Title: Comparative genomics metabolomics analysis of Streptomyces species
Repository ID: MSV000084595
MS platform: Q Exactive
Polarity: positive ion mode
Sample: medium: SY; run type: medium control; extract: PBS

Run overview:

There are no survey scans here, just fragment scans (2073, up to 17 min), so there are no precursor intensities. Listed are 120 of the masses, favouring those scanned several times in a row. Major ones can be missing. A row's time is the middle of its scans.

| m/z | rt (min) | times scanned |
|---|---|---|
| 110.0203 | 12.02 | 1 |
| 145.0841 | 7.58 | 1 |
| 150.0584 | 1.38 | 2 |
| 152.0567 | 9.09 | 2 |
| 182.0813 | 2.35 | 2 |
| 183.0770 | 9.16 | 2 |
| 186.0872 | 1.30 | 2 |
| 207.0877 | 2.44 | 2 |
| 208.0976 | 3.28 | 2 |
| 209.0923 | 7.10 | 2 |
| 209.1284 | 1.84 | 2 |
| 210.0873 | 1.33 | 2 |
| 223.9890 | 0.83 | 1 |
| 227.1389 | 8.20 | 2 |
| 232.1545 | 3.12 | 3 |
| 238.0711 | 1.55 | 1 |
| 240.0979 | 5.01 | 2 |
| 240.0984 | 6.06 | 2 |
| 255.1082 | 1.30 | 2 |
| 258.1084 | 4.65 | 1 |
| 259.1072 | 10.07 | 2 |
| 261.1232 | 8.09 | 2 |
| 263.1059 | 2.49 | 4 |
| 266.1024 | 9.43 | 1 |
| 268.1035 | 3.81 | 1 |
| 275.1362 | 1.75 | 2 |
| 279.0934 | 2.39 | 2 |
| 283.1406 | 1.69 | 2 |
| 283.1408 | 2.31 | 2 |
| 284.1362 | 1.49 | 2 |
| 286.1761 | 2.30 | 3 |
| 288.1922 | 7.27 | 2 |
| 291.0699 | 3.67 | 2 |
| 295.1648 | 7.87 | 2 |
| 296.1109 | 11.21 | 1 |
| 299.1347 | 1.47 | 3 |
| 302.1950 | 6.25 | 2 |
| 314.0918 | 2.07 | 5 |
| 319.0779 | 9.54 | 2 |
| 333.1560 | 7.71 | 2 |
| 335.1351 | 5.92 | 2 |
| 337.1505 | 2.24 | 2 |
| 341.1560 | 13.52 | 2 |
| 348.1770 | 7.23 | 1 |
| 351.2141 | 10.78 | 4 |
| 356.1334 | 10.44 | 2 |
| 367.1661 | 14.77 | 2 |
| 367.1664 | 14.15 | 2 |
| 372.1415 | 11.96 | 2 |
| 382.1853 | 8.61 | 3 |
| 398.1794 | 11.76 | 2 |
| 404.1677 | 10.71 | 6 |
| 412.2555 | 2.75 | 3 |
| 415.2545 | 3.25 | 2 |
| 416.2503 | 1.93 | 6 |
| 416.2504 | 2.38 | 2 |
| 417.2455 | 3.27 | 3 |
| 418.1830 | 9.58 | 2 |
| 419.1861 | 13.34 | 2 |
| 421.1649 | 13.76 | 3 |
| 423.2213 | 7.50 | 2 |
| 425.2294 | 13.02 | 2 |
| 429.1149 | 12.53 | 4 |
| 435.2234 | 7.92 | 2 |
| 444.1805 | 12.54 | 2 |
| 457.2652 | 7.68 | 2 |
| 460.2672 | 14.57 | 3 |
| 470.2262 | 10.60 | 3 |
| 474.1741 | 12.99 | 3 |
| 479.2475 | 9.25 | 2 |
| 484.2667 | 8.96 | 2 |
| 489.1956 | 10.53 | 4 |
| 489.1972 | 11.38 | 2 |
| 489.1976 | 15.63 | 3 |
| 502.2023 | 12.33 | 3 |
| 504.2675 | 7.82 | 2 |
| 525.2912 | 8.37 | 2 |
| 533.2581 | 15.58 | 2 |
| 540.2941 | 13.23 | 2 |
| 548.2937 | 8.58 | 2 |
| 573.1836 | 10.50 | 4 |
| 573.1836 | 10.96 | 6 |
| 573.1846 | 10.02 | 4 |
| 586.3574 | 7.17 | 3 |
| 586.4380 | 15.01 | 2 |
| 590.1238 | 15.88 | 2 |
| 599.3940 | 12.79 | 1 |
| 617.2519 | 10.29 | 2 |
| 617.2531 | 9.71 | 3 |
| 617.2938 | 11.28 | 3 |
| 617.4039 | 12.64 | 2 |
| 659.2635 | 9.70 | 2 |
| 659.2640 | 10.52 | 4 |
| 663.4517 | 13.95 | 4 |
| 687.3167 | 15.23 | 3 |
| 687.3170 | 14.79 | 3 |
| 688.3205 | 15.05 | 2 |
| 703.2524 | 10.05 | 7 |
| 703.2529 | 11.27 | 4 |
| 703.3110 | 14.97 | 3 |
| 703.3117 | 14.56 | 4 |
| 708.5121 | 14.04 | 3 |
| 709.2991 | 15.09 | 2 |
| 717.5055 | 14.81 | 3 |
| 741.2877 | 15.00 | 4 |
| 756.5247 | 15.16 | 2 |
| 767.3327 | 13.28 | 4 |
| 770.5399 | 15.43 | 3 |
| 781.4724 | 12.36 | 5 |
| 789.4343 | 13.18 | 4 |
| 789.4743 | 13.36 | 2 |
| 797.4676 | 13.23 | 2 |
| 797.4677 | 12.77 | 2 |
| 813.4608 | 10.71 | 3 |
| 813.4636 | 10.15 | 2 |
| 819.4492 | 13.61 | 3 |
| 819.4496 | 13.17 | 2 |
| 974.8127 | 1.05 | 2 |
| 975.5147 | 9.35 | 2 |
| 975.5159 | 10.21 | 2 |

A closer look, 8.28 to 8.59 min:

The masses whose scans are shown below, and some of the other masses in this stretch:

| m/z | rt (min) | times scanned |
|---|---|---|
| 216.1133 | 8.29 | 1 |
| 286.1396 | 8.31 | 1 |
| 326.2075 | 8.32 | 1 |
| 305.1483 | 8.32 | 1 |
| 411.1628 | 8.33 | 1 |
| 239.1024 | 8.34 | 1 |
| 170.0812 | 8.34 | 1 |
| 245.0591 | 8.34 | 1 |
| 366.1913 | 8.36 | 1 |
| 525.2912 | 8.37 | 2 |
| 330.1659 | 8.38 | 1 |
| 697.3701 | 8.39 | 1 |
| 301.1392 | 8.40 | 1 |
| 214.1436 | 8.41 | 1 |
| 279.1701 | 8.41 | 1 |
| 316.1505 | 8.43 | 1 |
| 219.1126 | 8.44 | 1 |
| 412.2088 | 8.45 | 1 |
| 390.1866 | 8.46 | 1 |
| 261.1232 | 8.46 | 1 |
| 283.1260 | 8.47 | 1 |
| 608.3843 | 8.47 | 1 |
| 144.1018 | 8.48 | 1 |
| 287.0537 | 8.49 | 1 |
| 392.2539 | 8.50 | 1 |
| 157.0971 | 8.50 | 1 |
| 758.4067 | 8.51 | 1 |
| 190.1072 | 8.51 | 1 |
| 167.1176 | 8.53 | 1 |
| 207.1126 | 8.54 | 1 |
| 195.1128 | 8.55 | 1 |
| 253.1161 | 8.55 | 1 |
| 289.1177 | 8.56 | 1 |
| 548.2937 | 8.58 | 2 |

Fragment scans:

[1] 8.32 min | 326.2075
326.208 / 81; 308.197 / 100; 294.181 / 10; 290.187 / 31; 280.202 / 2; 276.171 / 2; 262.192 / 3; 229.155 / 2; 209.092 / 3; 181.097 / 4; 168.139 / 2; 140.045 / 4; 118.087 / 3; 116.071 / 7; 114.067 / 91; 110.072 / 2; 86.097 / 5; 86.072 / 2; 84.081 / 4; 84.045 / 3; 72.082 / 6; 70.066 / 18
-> Ion C16H28N3O4+, likely [M+H]+ of C16H27N3O4; structure open. (p = 0.72).
Fragment ions:
  70.066 C4H8N+
  72.082 C4H10N+
  86.097 C5H12N+
  114.067 C4H8N3O+
  290.187 C16H24N3O2+ loss of 2 H2O
  294.181 C15H24N3O3+ loss of CH4O
  308.197 C16H26N3O3+ loss of H2O
  326.208 C16H28N3O4+ (precursor)

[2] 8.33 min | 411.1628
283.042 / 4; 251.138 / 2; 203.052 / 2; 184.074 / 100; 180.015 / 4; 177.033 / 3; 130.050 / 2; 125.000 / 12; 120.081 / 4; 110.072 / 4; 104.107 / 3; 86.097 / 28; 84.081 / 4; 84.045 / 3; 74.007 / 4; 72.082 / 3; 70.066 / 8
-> Low-mass fragments fit 86.097 C5H12N+, 70.066 C4H8N+. No formula scored well. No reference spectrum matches.

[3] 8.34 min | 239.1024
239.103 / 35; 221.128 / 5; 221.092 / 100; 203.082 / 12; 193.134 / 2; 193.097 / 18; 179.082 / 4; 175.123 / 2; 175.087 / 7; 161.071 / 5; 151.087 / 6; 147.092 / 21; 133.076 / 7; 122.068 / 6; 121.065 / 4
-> Ion C11H15N2O4+, likely [M+H]+ of C11H14N2O4; structure open. (p = 0.97).
Fragment ions:
  121.065 C8H9O+
  133.076 C8H9N2+
  147.092 C9H11N2+ loss of C2H4O4
  151.087 C8H11N2O+ loss of C3H4O3
  161.071 C9H9N2O+ loss of C2H6O3
  175.087 C10H11N2O+ loss of CH2O2 + H2O
  193.097 C10H13N2O2+ loss of CH2O2
  203.082 C11H11N2O2+ loss of 2 H2O
  221.092 C11H13N2O3+ loss of H2O
  239.103 C11H15N2O4+ (precursor)
Possible structures for C11H14N2O4 [M+H]+ (probability):
  3-[5-(2-carboxyethyl)-6-methylpyrazin-2-yl]propanoic acid, Cc1nc(CCC(=O)O)cnc1CCC(=O)O, p=21%
  O=C(O)CCCc1cnc(CCC(=O)O)cn1 (in silico), p=7%
  other, p=72%

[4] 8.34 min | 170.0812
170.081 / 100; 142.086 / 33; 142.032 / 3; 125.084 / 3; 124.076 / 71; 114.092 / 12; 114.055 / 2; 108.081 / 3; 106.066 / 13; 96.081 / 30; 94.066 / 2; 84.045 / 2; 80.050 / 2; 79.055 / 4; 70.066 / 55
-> Ion formula C8H12NO3+; adduct and structure open. (p = 1.00).
Fragment ions:
  70.066 C4H8N+
  79.055 C6H7+ loss of C2H5NO3
  96.081 C6H10N+ loss of C2H2O3
  106.066 C7H8N+ loss of CH2O2 + H2O
  108.081 C7H10N+ loss of CH2O3
  114.092 C6H12NO+ loss of C2O2
  124.076 C7H10NO+ loss of CH2O2
  142.086 C7H12NO2+ loss of CO
  170.081 C8H12NO3+ (precursor)
Possible structures for C8H11NO3 [M+H]+ (probability):
  CC1OC(=O)C2CCCN2C1=O, p=13%
  other, p=87%

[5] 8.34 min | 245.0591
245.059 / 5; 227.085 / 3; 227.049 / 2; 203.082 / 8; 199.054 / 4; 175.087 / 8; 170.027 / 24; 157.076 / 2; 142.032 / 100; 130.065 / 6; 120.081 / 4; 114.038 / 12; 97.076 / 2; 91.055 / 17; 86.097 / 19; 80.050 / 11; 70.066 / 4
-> Ion C9H13N2O4S+, likely [M+H]+ of C9H12N2O4S; structure open. (p = 0.92). Class: Carboxylic acids and derivatives.
Fragment ions:
  70.066 C4H8N+
  80.050 C5H6N+
  91.055 C7H7+
  114.038 C5H8NS+
  130.065 C9H8N+
  142.032 C6H8NOS+
  170.027 C7H8NO2S+ loss of C2H5NO2
  199.054 C8H11N2O2S+ loss of CH2O2
  245.059 C9H13N2O4S+ (precursor)
Possible structures for C9H12N2O4S [M+H]+ (probability):
  O=C(O)CNC(=O)C1CSC2CCC(=O)N21 (in silico), p=13%
  Cc1sc(=O)n(CC(=O)NCC(=O)O)c1C, p=6%
  other, p=81%

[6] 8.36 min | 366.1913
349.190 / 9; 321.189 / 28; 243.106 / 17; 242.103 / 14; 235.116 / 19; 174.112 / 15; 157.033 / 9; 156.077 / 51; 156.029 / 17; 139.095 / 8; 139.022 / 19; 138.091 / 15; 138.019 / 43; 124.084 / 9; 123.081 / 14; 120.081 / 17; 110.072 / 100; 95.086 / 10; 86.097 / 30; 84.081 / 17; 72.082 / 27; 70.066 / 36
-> Low-mass fragments fit 156.077 C6H10N3O2+, 138.091 C8H12NO+, 123.081 C8H11O+, 120.081 C8H10N+, 110.072 C5H8N3+, 95.086 C7H11+, 86.097 C5H12N+, 84.081 C5H10N+, 72.082 C4H10N+, 70.066 C4H8N+. No formula scored well. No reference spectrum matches.

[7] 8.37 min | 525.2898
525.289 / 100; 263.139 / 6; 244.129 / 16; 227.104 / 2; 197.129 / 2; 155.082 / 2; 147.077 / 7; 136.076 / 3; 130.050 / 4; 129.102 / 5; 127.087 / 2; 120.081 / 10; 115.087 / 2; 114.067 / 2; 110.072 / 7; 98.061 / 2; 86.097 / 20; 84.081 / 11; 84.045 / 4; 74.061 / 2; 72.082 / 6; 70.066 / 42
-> Low-mass fragments fit 155.082 C7H11N2O2+, 147.077 C5H11N2O3+, 136.076 C8H10NO+, 130.050 C5H8NO3+, 129.102 C6H13N2O+, 120.081 C8H10N+, 115.087 C5H11N2O+, 110.072 C5H8N3+, 86.097 C5H12N+, 84.081 C5H10N+, 84.045 C4H6NO+, 72.082 C4H10N+, 70.066 C4H8N+. No formula scored well. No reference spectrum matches.

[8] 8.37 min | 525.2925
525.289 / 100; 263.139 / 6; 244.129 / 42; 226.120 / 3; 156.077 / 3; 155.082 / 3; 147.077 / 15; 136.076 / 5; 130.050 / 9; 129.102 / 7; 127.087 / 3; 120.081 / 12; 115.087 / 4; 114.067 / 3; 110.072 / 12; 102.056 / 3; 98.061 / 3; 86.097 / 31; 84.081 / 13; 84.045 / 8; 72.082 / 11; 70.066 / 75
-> Low-mass fragments fit 147.077 C5H11N2O3+, 136.076 C8H10NO+, 130.050 C5H8NO3+, 129.102 C6H13N2O+, 120.081 C8H10N+, 115.087 C5H11N2O+, 110.072 C5H8N3+, 86.097 C5H12N+, 84.081 C5H10N+, 84.045 C4H6NO+, 72.082 C4H10N+. No formula scored well. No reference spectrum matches.

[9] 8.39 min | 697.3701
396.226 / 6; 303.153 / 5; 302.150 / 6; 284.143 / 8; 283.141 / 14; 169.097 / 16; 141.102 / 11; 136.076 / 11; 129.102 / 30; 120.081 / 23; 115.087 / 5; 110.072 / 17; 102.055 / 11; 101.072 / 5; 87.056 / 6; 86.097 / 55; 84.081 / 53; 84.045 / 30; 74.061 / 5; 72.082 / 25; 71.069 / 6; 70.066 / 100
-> Low-mass fragments fit 169.097 C8H13N2O2+, 141.102 C7H13N2O+, 136.076 C8H10NO+, 129.102 C6H13N2O+, 120.081 C8H10N+, 115.087 C5H11N2O+, 110.072 C5H8N3+, 102.055 C4H8NO2+, 101.072 C4H9N2O+, 87.056 C3H7N2O+, 86.097 C5H12N+, 84.081 C5H10N+, 84.045 C4H6NO+. No formula scored well. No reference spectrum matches.

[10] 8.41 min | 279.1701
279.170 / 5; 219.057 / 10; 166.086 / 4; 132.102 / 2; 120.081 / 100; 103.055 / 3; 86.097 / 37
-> Tentatively H-Phe-Leu-OH, CC(C)CC(NC(=O)C(N)Cc1ccccc1)C(=O)O or a related isomer (C15H22N2O3, [M+H]+). (p = 0.55). Class: Carboxylic acids and derivatives.
Fragment ions:
  86.097 C5H12N+
  120.081 C8H10N+
  166.086 C9H12NO2+
  279.170 C15H23N2O3+ (precursor)

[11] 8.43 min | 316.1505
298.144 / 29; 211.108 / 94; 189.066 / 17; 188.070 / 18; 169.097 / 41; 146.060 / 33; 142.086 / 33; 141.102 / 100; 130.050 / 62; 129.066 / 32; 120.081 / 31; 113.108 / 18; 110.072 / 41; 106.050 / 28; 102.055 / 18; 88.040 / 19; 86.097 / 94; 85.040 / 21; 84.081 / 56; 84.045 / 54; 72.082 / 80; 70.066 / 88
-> Ion C13H22N3O6+, likely [M+H]+ of C13H21N3O6; structure open. (p = 0.84).
Fragment ions:
  70.066 C4H8N+
  72.082 C4H10N+
  84.045 C4H6NO+
  84.081 C5H10N+
  85.040 C3H5N2O+
  86.097 C5H12N+
  88.040 C3H6NO2+
  102.055 C4H8NO2+
  106.050 C3H8NO3+
  110.072 C5H8N3+
  113.108 C6H13N2+
  120.081 C8H10N+
  129.066 C5H9N2O2+
  130.050 C5H8NO3+
  141.102 C7H13N2O+
  142.086 C7H12NO2+
  146.060 C9H8NO+
  169.097 C8H13N2O2+
  188.070 C11H10NO2+
  189.066 C10H9N2O2+
  211.108 C10H15N2O3+
Possible structures for C13H21N3O6 [M+H]+ (probability):
  Trofinetide, CC1(C(=O)NC(CCC(=O)O)C(=O)O)CCCN1C(=O)CN, p=42%
  Ala-Pro-Glu, CC(N)C(=O)N1CCCC1C(=O)NC(CCC(=O)O)C(=O)O, p=7%
  other, p=51%

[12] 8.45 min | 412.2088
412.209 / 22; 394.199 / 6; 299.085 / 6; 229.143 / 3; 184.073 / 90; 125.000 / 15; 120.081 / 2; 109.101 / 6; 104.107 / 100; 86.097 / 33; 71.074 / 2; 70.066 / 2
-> A weak lead: LPC 9:1;O, C17H34NO8P, [M+H]+. (p = 0.76).
Fragment ions:
  86.097 C5H12N+
  104.107 C5H14NO+
  109.101 C8H13+
  125.000 C2H6O4P+
  184.073 C5H15NO4P+
  394.199 C17H33NO7P+ loss of H2O
  412.209 C17H35NO8P+ (precursor)

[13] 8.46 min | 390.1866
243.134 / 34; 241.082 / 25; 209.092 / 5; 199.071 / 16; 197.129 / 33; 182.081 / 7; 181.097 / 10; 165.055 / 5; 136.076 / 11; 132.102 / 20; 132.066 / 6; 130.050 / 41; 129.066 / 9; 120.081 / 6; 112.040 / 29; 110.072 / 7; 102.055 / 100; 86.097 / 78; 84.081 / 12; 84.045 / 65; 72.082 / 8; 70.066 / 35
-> Ion C16H28N3O8+, likely [M+H]+ of C16H27N3O8; structure open. (p = 0.95).
Fragment ions:
  70.066 C4H8N+
  72.082 C4H10N+
  84.045 C4H6NO+
  84.081 C5H10N+
  86.097 C5H12N+
  102.055 C4H8NO2+
  110.072 C5H8N3+
  112.040 C5H6NO2+
  120.081 C8H10N+
  129.066 C5H9N2O2+
  130.050 C5H8NO3+
  132.066 C5H10NO3+
  132.102 C6H14NO2+
  136.076 C8H10NO+
  165.055 C9H9O3+
  181.097 C9H13N2O2+
  182.081 C9H12NO3+
  197.129 C10H17N2O2+
  199.071 C8H11N2O4+
  209.092 C10H13N2O3+
  241.082 C10H13N2O5+
  243.134 C11H19N2O4+

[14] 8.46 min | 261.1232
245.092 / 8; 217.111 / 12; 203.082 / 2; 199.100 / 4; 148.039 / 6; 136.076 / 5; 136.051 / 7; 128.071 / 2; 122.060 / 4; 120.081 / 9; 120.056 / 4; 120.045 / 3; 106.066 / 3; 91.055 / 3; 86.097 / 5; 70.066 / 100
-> [M+H]+ of C14H16N2O3; probably cyclo(tyrosyl-prolyl), O=C1NC(Cc2ccc(O)cc2)C(=O)N2CCCC12 or a near isomer. (p = 0.80). Class: Carboxylic acids and derivatives.
Fragment ions:
  70.066 C4H8N+
  86.097 C5H12N+
  120.081 C8H10N+
  136.076 C8H10NO+
  148.039 C8H6NO2+
  217.111 C13H15NO2+•
  245.092 C13H13N2O3+ loss of CH4

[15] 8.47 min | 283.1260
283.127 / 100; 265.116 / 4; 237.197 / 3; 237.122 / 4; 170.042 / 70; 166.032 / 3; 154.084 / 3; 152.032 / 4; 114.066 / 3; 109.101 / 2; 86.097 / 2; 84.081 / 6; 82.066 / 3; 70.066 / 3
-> Ion C11H20N2NaO5+, likely [M+Na]+ of C11H20N2O5; structure open. (p = 0.96). Class: Carboxylic acids and derivatives.
Fragment ions:
  70.066 C4H8N+
  82.066 C5H8N+
  84.081 C5H10N+
  152.032 C5H7NNaO3+
  170.042 C5H9NNaO4+
  237.122 C10H18N2NaO3+ loss of CH2O2
  265.116 C11H18N2NaO4+ loss of H2O
  283.127 C11H20N2NaO5+ (precursor)
Possible structures for C11H20N2O5 [M+Na]+ (probability):
  Isoleucylglutamate, CCC(C)C(N)C(=O)NC(CCC(=O)O)C(=O)O, p=7%
  Leu-Glu, CC(C)CC(N)C(=O)NC(CCC(=O)O)C(=O)O, p=4%
  other, p=89%

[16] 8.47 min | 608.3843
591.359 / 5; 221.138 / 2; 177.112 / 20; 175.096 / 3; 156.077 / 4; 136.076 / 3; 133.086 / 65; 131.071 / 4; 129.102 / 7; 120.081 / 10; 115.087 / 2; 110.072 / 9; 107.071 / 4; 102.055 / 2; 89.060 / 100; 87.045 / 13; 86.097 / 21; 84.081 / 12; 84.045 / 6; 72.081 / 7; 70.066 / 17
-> Ion formula C26H58NO14+; adduct and structure open. (p = 1.00). Class: Organooxygen compounds.
Fragment ions:
  87.045 C4H7O2+
  89.060 C4H9O2+
  107.071 C4H11O3+
  131.071 C6H11O3+
  133.086 C6H13O3+
  177.112 C8H17O4+
  591.359 C26H55O14+ loss of NH3

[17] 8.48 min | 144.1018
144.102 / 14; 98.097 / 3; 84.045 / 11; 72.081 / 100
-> Ion formula C7H14NO2+; adduct and structure open. (p = 1.00).
Fragment ions:
  72.081 C4H10N+ loss of C3H4O2
  84.045 C4H6NO+ loss of C3H8O
  144.102 C7H14NO2+ (precursor)

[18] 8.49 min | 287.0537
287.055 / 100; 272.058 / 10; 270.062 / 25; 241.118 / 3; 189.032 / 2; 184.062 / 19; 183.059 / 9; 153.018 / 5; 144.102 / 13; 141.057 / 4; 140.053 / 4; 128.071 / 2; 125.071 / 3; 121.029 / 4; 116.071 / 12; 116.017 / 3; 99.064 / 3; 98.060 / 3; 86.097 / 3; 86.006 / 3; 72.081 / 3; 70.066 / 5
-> Low-mass fragments fit 128.071 C6H10NO2+, 125.071 C6H9N2O+, 116.071 C5H10NO2+, 98.060 C5H8NO+, 86.097 C5H12N+, 72.081 C4H10N+, 70.066 C4H8N+. No formula scored well. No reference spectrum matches.

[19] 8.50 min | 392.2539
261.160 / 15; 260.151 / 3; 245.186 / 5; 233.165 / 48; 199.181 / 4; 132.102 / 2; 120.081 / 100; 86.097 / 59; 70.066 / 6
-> Tentatively Phe-Leu-Ile, CCC(C)C(NC(=O)C(CC(C)C)NC(=O)C(N)Cc1ccccc1)C(=O)O or a related isomer (C21H33N3O4, [M+H]+). (p = 0.52). Class: Polypeptides.
Fragment ions:
  70.066 C4H8N+
  86.097 C5H12N+
  120.081 C8H10N+
  233.165 C14H21N2O+
  245.186 C12H25N2O3+
  261.160 C15H21N2O2+

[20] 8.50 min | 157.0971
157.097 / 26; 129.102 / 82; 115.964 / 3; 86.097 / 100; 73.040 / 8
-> Ion C7H13N2O2+, likely [M+H]+ of C7H12N2O2; structure open. (p = 0.71).
Fragment ions:
  73.040 C2H5N2O+ loss of C5H8O
  86.097 C5H12N+ loss of C2HNO2
  129.102 C6H13N2O+ loss of CO
  157.097 C7H13N2O2+ (precursor)
Possible structures (probability):
  5-isobutylhydantoin, CC(C)CC1NC(=O)NC1=O as [M+H]+, p=13%
  5-butan-2-ylimidazolidine-2,4-dione, CCC(C)C1NC(=O)NC1=O as [M+H]+, p=5%
  CC(C)CC(NC(N)=O)C(=O)O as [M+H-H2O]+, p=4%
  other, p=78%

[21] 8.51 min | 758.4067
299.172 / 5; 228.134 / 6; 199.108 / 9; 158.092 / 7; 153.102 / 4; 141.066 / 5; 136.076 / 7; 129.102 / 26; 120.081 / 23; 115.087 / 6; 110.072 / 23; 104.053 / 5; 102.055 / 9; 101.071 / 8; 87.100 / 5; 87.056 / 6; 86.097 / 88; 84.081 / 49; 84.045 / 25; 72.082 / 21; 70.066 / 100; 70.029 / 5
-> Low-mass fragments fit 158.092 C6H12N3O2+, 136.076 C8H10NO+, 129.102 C6H13N2O+, 120.081 C8H10N+, 115.087 C5H11N2O+, 110.072 C5H8N3+, 102.055 C4H8NO2+, 101.071 C4H9N2O+, 87.056 C3H7N2O+, 86.097 C5H12N+, 84.081 C5H10N+, 84.045 C4H6NO+, 72.082 C4H10N+, 70.066 C4H8N+, 70.029 C3H4NO+. No formula scored well. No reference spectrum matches.

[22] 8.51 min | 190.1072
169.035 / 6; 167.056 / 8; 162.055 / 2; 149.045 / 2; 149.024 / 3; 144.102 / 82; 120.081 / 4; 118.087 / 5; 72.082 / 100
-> Ion formula C8H16NO4+; adduct and structure open. (p = 1.00). Class: Carboxylic acids and derivatives.
Fragment ions:
  72.082 C4H10N+
  118.087 C5H12NO2+ loss of C3H4O2
  144.102 C7H14NO2+ loss of CH2O2

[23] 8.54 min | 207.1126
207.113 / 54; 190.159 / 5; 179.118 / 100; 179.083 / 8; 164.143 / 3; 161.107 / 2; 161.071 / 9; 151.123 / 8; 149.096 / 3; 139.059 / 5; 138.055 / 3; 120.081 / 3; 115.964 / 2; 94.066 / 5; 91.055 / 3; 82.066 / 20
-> Ion formula C11H15N2O2+; adduct and structure open. (p = 0.99).
Fragment ions:
  82.066 C5H8N+
  94.066 C6H8N+
  151.123 C9H15N2+ loss of C2O2
  161.071 C9H9N2O+ loss of C2H6O
  179.118 C10H15N2O+ loss of CO
  207.113 C11H15N2O2+ (precursor)
Possible structures for C11H16N2O3 [M+H-H2O]+ (probability):
  O=C(O)C1CCCN1C(=O)C1=NCCCC1 (in silico), p=13%
  other, p=87%

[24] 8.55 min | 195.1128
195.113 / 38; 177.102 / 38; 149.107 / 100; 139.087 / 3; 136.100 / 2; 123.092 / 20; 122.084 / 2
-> Ion formula C10H15N2O2+; adduct and structure open. (p = 0.99).
Fragment ions:
  123.092 C7H11N2+ loss of C3H4O2
  149.107 C9H13N2+ loss of CH2O2
  177.102 C10H13N2O+ loss of H2O
  195.113 C10H15N2O2+ (precursor)
Possible structures for C10H14N2O2 [M+H]+ (probability):
  3-ethyl-4-(1H-imidazol-5-ylmethyl)oxolan-2-one, CCC1C(=O)OCC1Cc1cnc[nH]1, p=11%
  Laccarin, CC(O)=C1C(O)=NC2C1=NCCC2C, p=7%
  3-(4,5,6,7-tetrahydro-1H-benzimidazol-2-yl)propanoic acid, O=C(O)CCc1nc2c([nH]1)CCCC2, p=4%
  other, p=78%

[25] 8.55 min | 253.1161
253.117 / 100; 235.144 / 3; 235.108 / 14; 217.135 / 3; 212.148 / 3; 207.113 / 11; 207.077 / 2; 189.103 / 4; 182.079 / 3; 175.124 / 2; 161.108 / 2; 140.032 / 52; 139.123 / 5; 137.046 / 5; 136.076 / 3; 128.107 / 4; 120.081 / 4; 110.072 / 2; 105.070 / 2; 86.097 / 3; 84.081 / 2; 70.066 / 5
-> Low-mass fragments fit 139.123 C8H15N2+, 128.107 C7H14NO+, 70.066 C4H8N+. No formula scored well. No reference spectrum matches.

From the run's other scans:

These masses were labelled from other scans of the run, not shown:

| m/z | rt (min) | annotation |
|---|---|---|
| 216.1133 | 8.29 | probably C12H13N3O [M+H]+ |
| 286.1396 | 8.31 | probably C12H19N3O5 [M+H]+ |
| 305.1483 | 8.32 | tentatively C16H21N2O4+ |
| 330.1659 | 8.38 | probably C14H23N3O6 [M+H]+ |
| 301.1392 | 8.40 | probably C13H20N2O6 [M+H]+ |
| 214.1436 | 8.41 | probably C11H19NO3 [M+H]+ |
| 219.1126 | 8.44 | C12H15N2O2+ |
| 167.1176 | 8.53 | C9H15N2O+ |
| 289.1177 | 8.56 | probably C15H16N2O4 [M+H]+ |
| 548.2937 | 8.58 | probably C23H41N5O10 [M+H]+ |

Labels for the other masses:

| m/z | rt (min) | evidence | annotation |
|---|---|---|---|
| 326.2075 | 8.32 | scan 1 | probably C16H27N3O4 [M+H]+ |
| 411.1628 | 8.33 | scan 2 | unlabelled |
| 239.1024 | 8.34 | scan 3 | probably C11H14N2O4 [M+H]+ |
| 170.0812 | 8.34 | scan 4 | C8H12NO3+ |
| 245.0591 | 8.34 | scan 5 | probably C9H12N2O4S [M+H]+ |
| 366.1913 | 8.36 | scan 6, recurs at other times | unlabelled (perhaps background, or a peak's tail) |
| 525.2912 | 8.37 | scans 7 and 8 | unlabelled |
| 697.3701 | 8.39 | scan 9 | unlabelled |
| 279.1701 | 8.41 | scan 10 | tentatively H-Phe-Leu-OH or an isomer, C15H22N2O3 [M+H]+ |
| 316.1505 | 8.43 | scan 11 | probably C13H21N3O6 [M+H]+ |
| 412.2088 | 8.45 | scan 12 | tentatively LPC 9:1;O, C17H34NO8P [M+H]+ |
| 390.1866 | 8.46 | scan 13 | probably C16H27N3O8 [M+H]+ |
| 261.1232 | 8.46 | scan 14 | likely cyclo(tyrosyl-prolyl) or an isomer, C14H16N2O3 [M+H]+ |
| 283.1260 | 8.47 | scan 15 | probably C11H20N2O5 [M+Na]+ |
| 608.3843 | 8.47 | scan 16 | C26H58NO14+ |
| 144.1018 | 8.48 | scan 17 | C7H14NO2+ |
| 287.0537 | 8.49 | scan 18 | unlabelled |
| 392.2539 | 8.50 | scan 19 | tentatively Phe-Leu-Ile or an isomer, C21H33N3O4 [M+H]+ |
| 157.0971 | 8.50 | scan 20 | probably C7H12N2O2 [M+H]+ |
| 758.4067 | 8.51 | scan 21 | unlabelled |
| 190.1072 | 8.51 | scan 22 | C8H16NO4+ |
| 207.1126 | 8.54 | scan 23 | C11H15N2O2+ |
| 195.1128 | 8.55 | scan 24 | C10H15N2O2+ |
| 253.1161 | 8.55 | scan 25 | unlabelled |